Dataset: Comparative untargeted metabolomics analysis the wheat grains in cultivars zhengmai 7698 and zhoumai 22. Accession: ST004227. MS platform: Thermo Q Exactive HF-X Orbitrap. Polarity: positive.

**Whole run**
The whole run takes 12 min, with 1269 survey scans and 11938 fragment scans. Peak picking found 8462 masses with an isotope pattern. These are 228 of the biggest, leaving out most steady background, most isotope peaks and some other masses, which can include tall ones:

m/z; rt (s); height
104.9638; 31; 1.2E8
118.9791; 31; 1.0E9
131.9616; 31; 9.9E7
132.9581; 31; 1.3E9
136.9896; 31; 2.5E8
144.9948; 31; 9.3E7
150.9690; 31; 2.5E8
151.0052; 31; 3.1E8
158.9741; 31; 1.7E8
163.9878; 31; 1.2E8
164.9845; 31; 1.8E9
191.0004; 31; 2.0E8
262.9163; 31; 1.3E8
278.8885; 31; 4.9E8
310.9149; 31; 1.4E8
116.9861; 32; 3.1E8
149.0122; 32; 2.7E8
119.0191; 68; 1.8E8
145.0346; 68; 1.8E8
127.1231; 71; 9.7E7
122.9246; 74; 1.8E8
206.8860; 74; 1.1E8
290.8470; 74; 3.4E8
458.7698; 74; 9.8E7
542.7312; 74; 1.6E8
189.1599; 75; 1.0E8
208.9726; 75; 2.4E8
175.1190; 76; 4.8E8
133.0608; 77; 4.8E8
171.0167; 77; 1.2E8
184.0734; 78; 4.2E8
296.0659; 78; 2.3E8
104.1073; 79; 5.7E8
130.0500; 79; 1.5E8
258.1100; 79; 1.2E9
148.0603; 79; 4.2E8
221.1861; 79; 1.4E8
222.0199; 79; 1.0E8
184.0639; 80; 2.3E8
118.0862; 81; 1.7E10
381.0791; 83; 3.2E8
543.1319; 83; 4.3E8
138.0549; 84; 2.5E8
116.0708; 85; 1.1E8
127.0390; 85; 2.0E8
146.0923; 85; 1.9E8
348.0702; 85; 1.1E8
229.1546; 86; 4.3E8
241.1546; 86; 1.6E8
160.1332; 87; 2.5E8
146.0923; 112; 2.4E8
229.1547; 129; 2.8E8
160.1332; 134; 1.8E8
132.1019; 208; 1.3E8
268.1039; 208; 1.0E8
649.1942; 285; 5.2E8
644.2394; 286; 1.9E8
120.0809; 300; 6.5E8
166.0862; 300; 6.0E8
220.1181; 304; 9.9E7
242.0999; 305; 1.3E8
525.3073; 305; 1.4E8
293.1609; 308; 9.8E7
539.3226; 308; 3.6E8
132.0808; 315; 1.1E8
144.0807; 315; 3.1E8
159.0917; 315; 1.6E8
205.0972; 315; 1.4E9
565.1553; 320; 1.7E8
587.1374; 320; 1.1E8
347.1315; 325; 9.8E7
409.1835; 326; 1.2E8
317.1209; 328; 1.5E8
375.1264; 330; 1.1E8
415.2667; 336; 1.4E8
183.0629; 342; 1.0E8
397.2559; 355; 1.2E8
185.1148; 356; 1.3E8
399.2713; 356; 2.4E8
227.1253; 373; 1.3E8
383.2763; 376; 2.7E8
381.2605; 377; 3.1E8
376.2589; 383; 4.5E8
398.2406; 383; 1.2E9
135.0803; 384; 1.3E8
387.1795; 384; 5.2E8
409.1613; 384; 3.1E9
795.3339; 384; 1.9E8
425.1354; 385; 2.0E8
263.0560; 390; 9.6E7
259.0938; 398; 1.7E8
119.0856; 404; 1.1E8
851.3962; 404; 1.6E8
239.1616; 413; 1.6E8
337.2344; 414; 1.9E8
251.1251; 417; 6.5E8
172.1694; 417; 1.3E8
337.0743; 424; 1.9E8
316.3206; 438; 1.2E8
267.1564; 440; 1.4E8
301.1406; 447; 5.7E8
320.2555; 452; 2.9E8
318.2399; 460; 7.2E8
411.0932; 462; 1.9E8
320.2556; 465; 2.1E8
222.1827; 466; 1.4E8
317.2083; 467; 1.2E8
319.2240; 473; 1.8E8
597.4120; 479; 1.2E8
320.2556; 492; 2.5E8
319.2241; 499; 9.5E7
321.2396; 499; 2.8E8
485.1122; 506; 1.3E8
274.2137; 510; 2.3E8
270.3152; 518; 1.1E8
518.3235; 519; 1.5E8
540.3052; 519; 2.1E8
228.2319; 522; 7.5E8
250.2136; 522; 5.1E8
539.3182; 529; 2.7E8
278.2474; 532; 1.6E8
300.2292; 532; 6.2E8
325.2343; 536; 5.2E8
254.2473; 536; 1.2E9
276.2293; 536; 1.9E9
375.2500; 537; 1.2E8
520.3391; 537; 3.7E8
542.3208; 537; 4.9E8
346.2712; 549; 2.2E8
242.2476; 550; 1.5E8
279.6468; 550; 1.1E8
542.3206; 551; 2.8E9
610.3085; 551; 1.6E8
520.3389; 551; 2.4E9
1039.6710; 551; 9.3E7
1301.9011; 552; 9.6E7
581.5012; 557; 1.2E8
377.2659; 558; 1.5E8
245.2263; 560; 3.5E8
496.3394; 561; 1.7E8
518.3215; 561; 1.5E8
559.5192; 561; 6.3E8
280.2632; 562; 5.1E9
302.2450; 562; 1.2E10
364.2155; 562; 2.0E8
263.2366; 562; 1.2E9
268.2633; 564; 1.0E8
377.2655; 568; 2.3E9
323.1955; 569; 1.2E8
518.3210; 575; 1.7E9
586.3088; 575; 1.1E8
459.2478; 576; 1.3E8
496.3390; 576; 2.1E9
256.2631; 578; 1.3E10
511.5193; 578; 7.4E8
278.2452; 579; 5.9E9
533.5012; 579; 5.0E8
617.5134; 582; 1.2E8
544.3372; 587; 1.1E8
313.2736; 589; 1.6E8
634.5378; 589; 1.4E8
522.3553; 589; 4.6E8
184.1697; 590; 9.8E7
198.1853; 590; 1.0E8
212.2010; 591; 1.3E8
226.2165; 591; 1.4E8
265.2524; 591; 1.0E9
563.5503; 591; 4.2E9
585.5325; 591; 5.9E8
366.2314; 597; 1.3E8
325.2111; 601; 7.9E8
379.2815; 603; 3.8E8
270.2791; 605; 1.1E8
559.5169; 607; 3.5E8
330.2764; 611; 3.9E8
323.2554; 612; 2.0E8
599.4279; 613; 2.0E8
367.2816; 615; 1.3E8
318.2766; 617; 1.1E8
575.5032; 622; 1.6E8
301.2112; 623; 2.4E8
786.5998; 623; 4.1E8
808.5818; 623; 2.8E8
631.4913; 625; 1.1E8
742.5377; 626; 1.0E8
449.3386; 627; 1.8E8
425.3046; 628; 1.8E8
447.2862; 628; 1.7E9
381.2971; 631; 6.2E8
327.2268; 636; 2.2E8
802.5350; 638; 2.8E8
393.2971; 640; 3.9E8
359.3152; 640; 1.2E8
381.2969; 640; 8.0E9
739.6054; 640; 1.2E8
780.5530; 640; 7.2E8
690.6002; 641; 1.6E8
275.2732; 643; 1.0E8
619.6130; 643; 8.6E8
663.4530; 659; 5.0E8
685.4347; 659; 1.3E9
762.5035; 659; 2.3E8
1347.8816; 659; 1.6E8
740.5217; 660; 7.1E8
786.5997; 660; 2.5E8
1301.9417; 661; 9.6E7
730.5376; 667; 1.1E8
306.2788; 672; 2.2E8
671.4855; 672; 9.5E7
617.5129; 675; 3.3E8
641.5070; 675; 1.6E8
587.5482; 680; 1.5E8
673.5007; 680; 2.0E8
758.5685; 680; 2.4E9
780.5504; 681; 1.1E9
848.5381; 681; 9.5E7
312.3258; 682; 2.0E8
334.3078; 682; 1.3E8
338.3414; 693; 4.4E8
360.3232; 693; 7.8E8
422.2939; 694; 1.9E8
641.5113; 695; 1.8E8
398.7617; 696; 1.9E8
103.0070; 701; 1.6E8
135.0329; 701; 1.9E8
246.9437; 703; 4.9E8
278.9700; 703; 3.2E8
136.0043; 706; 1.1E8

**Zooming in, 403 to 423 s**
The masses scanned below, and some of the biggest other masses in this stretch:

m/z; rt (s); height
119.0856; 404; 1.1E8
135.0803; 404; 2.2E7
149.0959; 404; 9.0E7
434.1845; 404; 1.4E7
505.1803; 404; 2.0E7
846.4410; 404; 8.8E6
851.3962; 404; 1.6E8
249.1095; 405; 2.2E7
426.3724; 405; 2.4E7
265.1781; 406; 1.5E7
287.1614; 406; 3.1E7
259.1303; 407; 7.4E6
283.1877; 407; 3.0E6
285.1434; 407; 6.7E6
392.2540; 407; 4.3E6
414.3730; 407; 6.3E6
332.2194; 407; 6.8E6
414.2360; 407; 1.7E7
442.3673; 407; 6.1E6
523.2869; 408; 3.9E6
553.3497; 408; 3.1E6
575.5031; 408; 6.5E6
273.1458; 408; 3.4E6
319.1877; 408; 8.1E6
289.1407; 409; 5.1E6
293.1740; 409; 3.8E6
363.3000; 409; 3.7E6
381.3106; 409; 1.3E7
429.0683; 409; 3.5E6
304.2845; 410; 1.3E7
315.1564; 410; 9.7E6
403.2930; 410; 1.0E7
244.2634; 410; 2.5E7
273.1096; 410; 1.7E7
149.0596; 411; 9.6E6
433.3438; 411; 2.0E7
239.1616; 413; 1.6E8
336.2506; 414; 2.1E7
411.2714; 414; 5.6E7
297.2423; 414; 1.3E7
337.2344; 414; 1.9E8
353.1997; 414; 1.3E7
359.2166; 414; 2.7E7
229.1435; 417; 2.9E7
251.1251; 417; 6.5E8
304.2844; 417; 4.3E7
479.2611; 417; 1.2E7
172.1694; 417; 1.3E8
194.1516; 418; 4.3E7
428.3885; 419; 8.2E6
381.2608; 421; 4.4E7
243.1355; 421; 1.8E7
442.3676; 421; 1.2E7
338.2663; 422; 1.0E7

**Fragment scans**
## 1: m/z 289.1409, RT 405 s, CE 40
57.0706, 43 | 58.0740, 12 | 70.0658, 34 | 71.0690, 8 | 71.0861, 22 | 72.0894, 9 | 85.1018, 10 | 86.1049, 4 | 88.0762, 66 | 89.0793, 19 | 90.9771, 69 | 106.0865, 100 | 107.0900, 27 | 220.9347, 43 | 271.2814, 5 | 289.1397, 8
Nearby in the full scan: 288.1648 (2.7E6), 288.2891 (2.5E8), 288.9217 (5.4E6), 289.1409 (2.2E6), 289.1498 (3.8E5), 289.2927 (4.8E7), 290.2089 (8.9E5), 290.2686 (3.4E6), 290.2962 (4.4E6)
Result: Small ions: 106.0865 C4H12NO2+, 88.0762 C4H10NO+, 71.0861 C5H11+, 70.0658 C4H8N+, 57.0706 C4H9+. The spectrum may be mixed.

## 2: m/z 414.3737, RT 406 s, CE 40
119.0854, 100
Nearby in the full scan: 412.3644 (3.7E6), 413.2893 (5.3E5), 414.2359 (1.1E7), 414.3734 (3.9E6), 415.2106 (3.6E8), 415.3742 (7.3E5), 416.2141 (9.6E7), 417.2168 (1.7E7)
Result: Best ion formula, uncertain: C28H48NO+. (p = 0.78) The spectrum may be mixed.

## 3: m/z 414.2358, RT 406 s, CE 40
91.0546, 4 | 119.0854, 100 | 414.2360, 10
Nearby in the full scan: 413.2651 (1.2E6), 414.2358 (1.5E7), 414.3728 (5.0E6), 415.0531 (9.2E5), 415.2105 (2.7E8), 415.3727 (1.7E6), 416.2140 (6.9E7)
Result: C21H33N3NaO4+; most likely C21H33N3O4 as [M+Na]+. No structure assigned. This ion alone may not settle the call. (p = 0.70)

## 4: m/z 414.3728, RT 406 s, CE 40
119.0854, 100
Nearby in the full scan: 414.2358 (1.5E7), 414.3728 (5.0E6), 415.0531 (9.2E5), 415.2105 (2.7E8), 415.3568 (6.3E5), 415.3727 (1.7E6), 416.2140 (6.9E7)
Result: Best ion formula, uncertain: C28H48NO+. (p = 0.78) The spectrum may be mixed.

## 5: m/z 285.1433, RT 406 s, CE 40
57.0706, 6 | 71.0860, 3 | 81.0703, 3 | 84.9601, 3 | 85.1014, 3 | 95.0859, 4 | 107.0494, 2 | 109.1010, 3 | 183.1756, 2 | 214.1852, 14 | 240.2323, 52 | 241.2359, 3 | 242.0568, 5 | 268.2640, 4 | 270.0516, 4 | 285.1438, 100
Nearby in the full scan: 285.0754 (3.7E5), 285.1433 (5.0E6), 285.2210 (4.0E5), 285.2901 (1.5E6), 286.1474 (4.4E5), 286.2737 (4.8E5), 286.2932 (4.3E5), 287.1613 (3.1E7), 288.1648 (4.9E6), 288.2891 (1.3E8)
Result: Small ions: 109.1010 C8H13+, 95.0859 C7H11+, 85.1014 C6H13+, 71.0860 C5H11+, 57.0706 C4H9+.

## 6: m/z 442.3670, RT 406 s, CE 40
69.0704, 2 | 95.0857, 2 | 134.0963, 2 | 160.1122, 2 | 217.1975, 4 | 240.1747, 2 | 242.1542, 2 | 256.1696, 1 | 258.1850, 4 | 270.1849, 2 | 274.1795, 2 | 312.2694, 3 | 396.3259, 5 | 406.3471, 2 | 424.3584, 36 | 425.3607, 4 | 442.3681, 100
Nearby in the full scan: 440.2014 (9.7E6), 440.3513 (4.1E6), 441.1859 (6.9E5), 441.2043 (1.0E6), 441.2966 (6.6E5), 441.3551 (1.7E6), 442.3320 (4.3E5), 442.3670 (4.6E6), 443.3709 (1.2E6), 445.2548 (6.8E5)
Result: Composition C29H48NO2+; not identified further. (p = 0.97)

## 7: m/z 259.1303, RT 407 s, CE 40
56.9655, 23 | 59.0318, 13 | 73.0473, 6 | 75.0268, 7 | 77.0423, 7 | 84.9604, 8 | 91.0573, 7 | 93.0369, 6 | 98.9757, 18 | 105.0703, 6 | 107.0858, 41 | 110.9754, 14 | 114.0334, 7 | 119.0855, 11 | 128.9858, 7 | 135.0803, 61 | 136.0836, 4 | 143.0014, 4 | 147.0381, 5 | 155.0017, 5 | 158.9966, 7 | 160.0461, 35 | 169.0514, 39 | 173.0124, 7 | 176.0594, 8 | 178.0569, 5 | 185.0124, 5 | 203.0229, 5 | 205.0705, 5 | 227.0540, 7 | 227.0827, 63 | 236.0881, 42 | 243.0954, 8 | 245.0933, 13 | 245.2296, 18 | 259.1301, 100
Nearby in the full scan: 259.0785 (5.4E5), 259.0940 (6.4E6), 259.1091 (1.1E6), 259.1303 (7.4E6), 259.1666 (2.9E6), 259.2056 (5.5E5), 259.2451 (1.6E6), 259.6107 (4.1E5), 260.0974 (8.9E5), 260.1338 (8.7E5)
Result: Small ions: 119.0855 C9H11+, 107.0858 C8H11+, 105.0703 C8H9+. The spectrum may be mixed.

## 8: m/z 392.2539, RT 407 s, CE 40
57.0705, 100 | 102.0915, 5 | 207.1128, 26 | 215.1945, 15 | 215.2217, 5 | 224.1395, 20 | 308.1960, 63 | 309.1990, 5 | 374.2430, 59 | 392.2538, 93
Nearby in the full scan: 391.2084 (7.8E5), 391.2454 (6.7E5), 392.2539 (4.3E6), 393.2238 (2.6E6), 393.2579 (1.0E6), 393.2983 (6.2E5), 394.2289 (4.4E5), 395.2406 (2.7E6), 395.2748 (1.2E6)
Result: Comes out with scan 3, and the two masses fit one molecule, C21H33N3O4, as [M+Na]+ there and [M+H]+ here. The ion is then C21H34N3O4+.
Candidates for C21H33N3O4 [M+H]+, with the chance of each: CC(C)(C)C(=O)Nc1cc(NC(=O)C(C)(C)C)c(O)c(NC(=O)C(C)(C)C)c1 (in silico) 19%; other 81%

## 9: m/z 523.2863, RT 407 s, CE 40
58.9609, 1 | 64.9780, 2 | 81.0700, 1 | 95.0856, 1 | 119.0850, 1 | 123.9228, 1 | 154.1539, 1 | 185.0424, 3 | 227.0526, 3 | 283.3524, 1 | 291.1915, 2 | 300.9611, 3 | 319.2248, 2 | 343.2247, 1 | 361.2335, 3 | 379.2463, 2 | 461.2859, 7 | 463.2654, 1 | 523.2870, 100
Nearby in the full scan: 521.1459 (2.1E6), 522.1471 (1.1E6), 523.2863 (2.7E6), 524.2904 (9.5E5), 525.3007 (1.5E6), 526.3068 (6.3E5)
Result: Mass differences fit C2H4O2 to 463.2654, C6H10O5 to 361.2335, C6H12O6 to 343.2247. Best ion formula, uncertain: C26H44NaO9+. This scan alone may not settle the call.

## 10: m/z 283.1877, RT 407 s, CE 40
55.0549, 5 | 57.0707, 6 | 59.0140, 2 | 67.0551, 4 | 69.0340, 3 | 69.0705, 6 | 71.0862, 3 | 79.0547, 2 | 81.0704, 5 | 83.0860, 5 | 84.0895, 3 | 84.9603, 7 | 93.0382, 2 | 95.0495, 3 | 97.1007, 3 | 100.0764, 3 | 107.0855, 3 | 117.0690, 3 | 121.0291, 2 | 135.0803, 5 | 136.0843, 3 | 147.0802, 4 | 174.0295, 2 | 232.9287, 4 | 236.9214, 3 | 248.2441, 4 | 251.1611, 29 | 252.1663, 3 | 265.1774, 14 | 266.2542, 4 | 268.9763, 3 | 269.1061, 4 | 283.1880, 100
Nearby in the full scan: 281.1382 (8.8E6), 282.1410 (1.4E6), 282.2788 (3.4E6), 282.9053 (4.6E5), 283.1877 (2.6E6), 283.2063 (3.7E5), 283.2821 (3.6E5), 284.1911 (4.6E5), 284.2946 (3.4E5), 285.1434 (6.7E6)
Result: Mass differences fit H2O to 265.1774, CH4O to 251.1611. Assigned ions: 265.1774 C14H26NaO3+, 251.1611 C13H24NaO3+, 69.0705 C5H9+, 57.0707 C4H9+. C14H28NaO4+; most likely C14H28O4 as [M+Na]+. No structure assigned. (p = 0.90)

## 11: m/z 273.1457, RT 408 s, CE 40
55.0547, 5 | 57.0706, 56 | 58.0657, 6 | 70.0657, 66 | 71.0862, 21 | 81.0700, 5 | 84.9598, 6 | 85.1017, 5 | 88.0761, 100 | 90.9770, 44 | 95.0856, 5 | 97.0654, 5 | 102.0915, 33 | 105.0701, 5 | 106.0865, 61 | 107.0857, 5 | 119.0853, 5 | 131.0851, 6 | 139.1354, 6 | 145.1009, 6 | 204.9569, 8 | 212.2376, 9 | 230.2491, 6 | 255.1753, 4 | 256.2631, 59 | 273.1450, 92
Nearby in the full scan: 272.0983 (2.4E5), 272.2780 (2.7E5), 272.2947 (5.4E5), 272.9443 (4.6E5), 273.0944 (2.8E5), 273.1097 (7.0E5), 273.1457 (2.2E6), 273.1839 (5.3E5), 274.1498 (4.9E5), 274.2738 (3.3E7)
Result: Mass differences fit C8H13NO5 to 70.0657. Small ions: 106.0865 C4H12NO2+, 88.0761 C4H10NO+, 71.0862 C5H11+, 70.0657 C4H8N+, 57.0706 C4H9+.

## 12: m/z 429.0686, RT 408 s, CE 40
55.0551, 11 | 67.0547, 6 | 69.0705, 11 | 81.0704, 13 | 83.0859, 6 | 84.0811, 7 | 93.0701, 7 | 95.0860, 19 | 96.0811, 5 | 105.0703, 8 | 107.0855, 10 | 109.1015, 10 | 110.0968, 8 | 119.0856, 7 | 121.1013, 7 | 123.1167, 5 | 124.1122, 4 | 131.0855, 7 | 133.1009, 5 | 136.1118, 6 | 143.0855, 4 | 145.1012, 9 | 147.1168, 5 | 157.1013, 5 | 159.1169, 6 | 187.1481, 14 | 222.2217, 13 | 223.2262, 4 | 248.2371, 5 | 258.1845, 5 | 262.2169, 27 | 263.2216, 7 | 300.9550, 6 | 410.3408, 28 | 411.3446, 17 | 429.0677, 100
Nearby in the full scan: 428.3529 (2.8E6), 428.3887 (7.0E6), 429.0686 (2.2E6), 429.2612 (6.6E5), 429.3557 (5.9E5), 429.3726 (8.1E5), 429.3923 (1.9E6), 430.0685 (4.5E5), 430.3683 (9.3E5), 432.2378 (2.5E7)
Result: Small ions: 109.1015 C8H13+, 95.0860 C7H11+, 81.0704 C6H9+, 69.0705 C5H9+, 55.0551 C4H7+. The spectrum may be mixed.

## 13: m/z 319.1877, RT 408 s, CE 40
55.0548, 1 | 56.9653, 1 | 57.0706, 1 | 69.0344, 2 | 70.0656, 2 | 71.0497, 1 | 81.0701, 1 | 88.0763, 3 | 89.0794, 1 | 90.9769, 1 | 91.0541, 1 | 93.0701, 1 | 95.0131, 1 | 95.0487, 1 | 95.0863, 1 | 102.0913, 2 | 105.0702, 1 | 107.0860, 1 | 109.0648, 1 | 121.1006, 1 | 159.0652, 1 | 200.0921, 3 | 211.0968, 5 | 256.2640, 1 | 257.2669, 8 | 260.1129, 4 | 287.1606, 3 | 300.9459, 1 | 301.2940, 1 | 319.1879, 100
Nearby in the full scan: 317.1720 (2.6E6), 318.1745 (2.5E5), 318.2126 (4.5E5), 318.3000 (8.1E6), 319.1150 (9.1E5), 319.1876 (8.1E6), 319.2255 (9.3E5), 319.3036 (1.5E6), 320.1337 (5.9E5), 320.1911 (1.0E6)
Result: Small ions: 88.0763 C4H10NO+, 81.0701 C6H9+, 70.0656 C4H8N+, 69.0344 C4H5O+, 57.0706 C4H9+.

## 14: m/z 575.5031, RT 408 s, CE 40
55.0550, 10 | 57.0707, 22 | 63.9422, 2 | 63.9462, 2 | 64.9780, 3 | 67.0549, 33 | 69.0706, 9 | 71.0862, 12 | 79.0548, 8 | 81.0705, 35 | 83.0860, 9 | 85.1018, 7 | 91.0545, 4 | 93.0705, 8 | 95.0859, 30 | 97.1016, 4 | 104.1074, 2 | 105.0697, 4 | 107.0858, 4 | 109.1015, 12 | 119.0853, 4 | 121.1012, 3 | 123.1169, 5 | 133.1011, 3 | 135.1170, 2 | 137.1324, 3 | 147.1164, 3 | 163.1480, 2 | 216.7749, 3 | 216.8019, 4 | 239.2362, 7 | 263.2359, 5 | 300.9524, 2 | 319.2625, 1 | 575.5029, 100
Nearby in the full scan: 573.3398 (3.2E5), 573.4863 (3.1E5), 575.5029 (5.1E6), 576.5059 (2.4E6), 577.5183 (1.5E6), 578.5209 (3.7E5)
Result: C37H67O4+; most likely C37H68O5 as [M+H-H2O]+. No structure assigned. (p = 0.94) Class: Glycerolipids.

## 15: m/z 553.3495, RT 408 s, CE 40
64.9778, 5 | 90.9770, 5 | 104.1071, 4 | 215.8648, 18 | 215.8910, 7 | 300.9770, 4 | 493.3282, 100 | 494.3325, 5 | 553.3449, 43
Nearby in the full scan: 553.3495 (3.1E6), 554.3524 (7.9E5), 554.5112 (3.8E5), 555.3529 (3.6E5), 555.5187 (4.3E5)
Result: C32H50NaO6+; most likely C32H50O6 as [M+Na]+. No structure assigned. (p = 0.93)

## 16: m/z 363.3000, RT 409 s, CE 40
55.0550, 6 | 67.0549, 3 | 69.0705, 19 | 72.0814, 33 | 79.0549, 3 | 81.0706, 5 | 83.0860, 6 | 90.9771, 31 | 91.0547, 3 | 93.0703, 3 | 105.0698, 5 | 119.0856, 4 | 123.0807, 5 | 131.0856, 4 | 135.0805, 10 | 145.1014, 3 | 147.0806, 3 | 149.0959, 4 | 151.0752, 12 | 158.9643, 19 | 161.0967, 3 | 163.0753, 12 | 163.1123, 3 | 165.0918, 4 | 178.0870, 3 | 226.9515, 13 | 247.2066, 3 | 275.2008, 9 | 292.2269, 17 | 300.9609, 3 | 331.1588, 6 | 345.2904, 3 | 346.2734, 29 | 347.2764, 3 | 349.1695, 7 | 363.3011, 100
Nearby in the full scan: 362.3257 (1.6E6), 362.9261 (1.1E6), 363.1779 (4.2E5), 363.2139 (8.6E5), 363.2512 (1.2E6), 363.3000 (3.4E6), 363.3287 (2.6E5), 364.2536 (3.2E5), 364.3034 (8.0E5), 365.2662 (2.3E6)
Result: Mass differences fit NH3 to 346.2734. C22H39N2O2+; most likely C22H38N2O2 as [M+H]+. No structure assigned. This scan alone may not settle the call. (p = 0.75) The spectrum may be mixed.

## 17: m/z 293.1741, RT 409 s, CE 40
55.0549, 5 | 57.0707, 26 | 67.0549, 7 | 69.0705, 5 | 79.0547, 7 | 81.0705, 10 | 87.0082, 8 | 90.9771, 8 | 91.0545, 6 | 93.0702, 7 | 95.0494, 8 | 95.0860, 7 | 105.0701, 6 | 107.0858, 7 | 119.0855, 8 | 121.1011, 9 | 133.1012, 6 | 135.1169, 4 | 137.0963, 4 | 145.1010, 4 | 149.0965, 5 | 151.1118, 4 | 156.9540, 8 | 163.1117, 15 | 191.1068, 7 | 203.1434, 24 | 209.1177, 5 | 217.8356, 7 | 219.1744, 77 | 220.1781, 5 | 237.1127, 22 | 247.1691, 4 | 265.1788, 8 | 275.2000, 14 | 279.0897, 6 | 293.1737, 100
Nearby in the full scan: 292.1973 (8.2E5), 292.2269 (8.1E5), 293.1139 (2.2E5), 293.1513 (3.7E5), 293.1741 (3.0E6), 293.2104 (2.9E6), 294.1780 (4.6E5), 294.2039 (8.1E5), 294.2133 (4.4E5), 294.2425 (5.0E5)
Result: Mass differences fit C2H2O3 to 219.1744. Peaks explained: 219.1744 C15H23O+, 57.0707 C4H9+. C17H25O4+; most likely C17H24O4 as [M+H]+. No structure assigned. (p = 0.84) The spectrum may be mixed.
Candidates for C17H24O4 [M+H]+, with the chance of each: 3-(3,5-ditert-butyl-4-hydroxyphenyl)-2-oxopropanoic acid, CC(C)(C)c1cc(CC(=O)C(=O)O)cc(C(C)(C)C)c1O 44%; other 56%

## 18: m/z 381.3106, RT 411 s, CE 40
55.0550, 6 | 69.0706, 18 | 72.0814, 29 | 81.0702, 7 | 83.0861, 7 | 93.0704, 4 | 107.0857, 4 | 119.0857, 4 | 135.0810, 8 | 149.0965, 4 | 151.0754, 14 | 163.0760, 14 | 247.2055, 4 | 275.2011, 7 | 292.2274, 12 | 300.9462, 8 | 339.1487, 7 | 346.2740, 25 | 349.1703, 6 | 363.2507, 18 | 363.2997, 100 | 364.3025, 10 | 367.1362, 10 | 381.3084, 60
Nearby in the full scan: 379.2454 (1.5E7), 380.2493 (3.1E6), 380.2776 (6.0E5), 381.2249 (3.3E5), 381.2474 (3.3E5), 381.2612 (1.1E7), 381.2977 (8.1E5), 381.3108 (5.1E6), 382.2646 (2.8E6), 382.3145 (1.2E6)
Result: Mass differences fit H2O to 363.2997. Fragment formulas: 363.2997 C22H39N2O2+, 72.0814 C4H10N+. Best ion formula, uncertain: C22H41N2O3+. (p = 0.56) The spectrum may be mixed.

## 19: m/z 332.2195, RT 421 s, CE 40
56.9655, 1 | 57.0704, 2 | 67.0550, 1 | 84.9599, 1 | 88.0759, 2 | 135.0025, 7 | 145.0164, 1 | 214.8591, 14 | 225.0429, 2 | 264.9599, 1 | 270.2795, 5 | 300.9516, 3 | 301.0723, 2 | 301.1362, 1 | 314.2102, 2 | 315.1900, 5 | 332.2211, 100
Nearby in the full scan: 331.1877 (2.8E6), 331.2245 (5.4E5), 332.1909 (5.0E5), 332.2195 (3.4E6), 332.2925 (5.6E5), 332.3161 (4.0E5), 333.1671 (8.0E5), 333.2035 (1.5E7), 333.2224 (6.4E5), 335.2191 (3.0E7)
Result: Reads as metal adduct ion. This scan alone may not settle the call. (p = 0.80)

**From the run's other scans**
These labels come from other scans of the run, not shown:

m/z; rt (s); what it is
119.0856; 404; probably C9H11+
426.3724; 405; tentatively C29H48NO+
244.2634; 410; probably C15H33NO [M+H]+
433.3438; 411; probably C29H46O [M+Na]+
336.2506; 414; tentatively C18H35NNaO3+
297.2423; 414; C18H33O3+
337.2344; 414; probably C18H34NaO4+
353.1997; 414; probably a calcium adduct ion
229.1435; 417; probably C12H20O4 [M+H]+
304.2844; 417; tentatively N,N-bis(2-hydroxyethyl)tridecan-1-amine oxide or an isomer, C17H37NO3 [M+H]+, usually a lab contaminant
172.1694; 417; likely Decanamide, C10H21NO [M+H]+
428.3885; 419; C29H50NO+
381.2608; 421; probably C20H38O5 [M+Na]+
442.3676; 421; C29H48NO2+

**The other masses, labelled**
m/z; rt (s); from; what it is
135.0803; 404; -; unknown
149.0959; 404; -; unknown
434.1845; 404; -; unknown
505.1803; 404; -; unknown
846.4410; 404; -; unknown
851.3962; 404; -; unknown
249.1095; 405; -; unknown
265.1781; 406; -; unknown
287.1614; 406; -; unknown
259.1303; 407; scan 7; unknown
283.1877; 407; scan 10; probably C14H28O4 [M+Na]+
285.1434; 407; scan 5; unknown
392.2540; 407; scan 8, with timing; probably [M+H]+ of the molecule that gives 414.2360 (C21H33N3O4)
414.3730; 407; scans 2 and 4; tentatively C28H48NO+ (the spectrum may be mixed)
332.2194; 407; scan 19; probably a metal adduct ion
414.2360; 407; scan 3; probably C21H33N3O4 [M+Na]+
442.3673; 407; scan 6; C29H48NO2+
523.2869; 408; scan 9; tentatively C26H44NaO9+
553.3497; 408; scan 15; probably C32H50O6 [M+Na]+
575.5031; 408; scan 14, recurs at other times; probably C37H68O5 [M+H-H2O]+ (perhaps background, or a peak's tail)
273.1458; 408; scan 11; unknown
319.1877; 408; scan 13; unknown
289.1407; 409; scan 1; unknown
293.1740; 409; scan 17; probably C17H24O4 [M+H]+ (the spectrum may be mixed)
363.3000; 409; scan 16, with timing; probably [M+H-H2O]+ of the molecule that gives 381.3106 (tentatively C22H40N2O3)
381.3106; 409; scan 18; tentatively C22H41N2O3+ (the spectrum may be mixed), which with 403.2930 and 363.3000 fits [M+H]+ of C22H40N2O3
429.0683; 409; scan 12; unknown
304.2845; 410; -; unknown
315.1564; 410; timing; probably [M+Na]+ of the molecule that gives 293.1740 (C17H24O4)
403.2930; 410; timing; probably [M+Na]+ of the molecule that gives 381.3106 (tentatively C22H40N2O3)
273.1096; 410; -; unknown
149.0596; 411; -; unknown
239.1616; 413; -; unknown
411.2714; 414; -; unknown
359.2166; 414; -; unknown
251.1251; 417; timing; probably [M+Na]+ of the molecule that gives 229.1435 (C12H20O4)
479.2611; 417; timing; probably [2M+Na]+ of the molecule that gives 229.1435 (C12H20O4)
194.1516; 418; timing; probably [M+Na]+ of the molecule that gives 172.1694 (likely Decanamide)
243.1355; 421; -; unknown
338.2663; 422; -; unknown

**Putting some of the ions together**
- At 407 s, 2 masses probably come from one molecule, C21H33N3O4: 414.2360 [M+Na]+ and 392.2540 [M+H]+.
- At 409 s, 2 masses probably come from one molecule, C17H24O4: 293.1740 [M+H]+ and 315.1564 [M+Na]+.
- At 409 s, 3 masses probably come from one molecule, C22H40N2O3: 381.3106 [M+H]+, 403.2930 [M+Na]+ and 363.3000 [M+H-H2O]+.
- At 417 s, 3 masses probably come from one molecule, C12H20O4: 229.1435 [M+H]+, 251.1251 [M+Na]+ and 479.2611 [2M+Na]+.
- At 417 s, 2 masses probably come from one molecule, likely Decanamide (C10H21NO): 172.1694 [M+H]+ and 194.1516 [M+Na]+.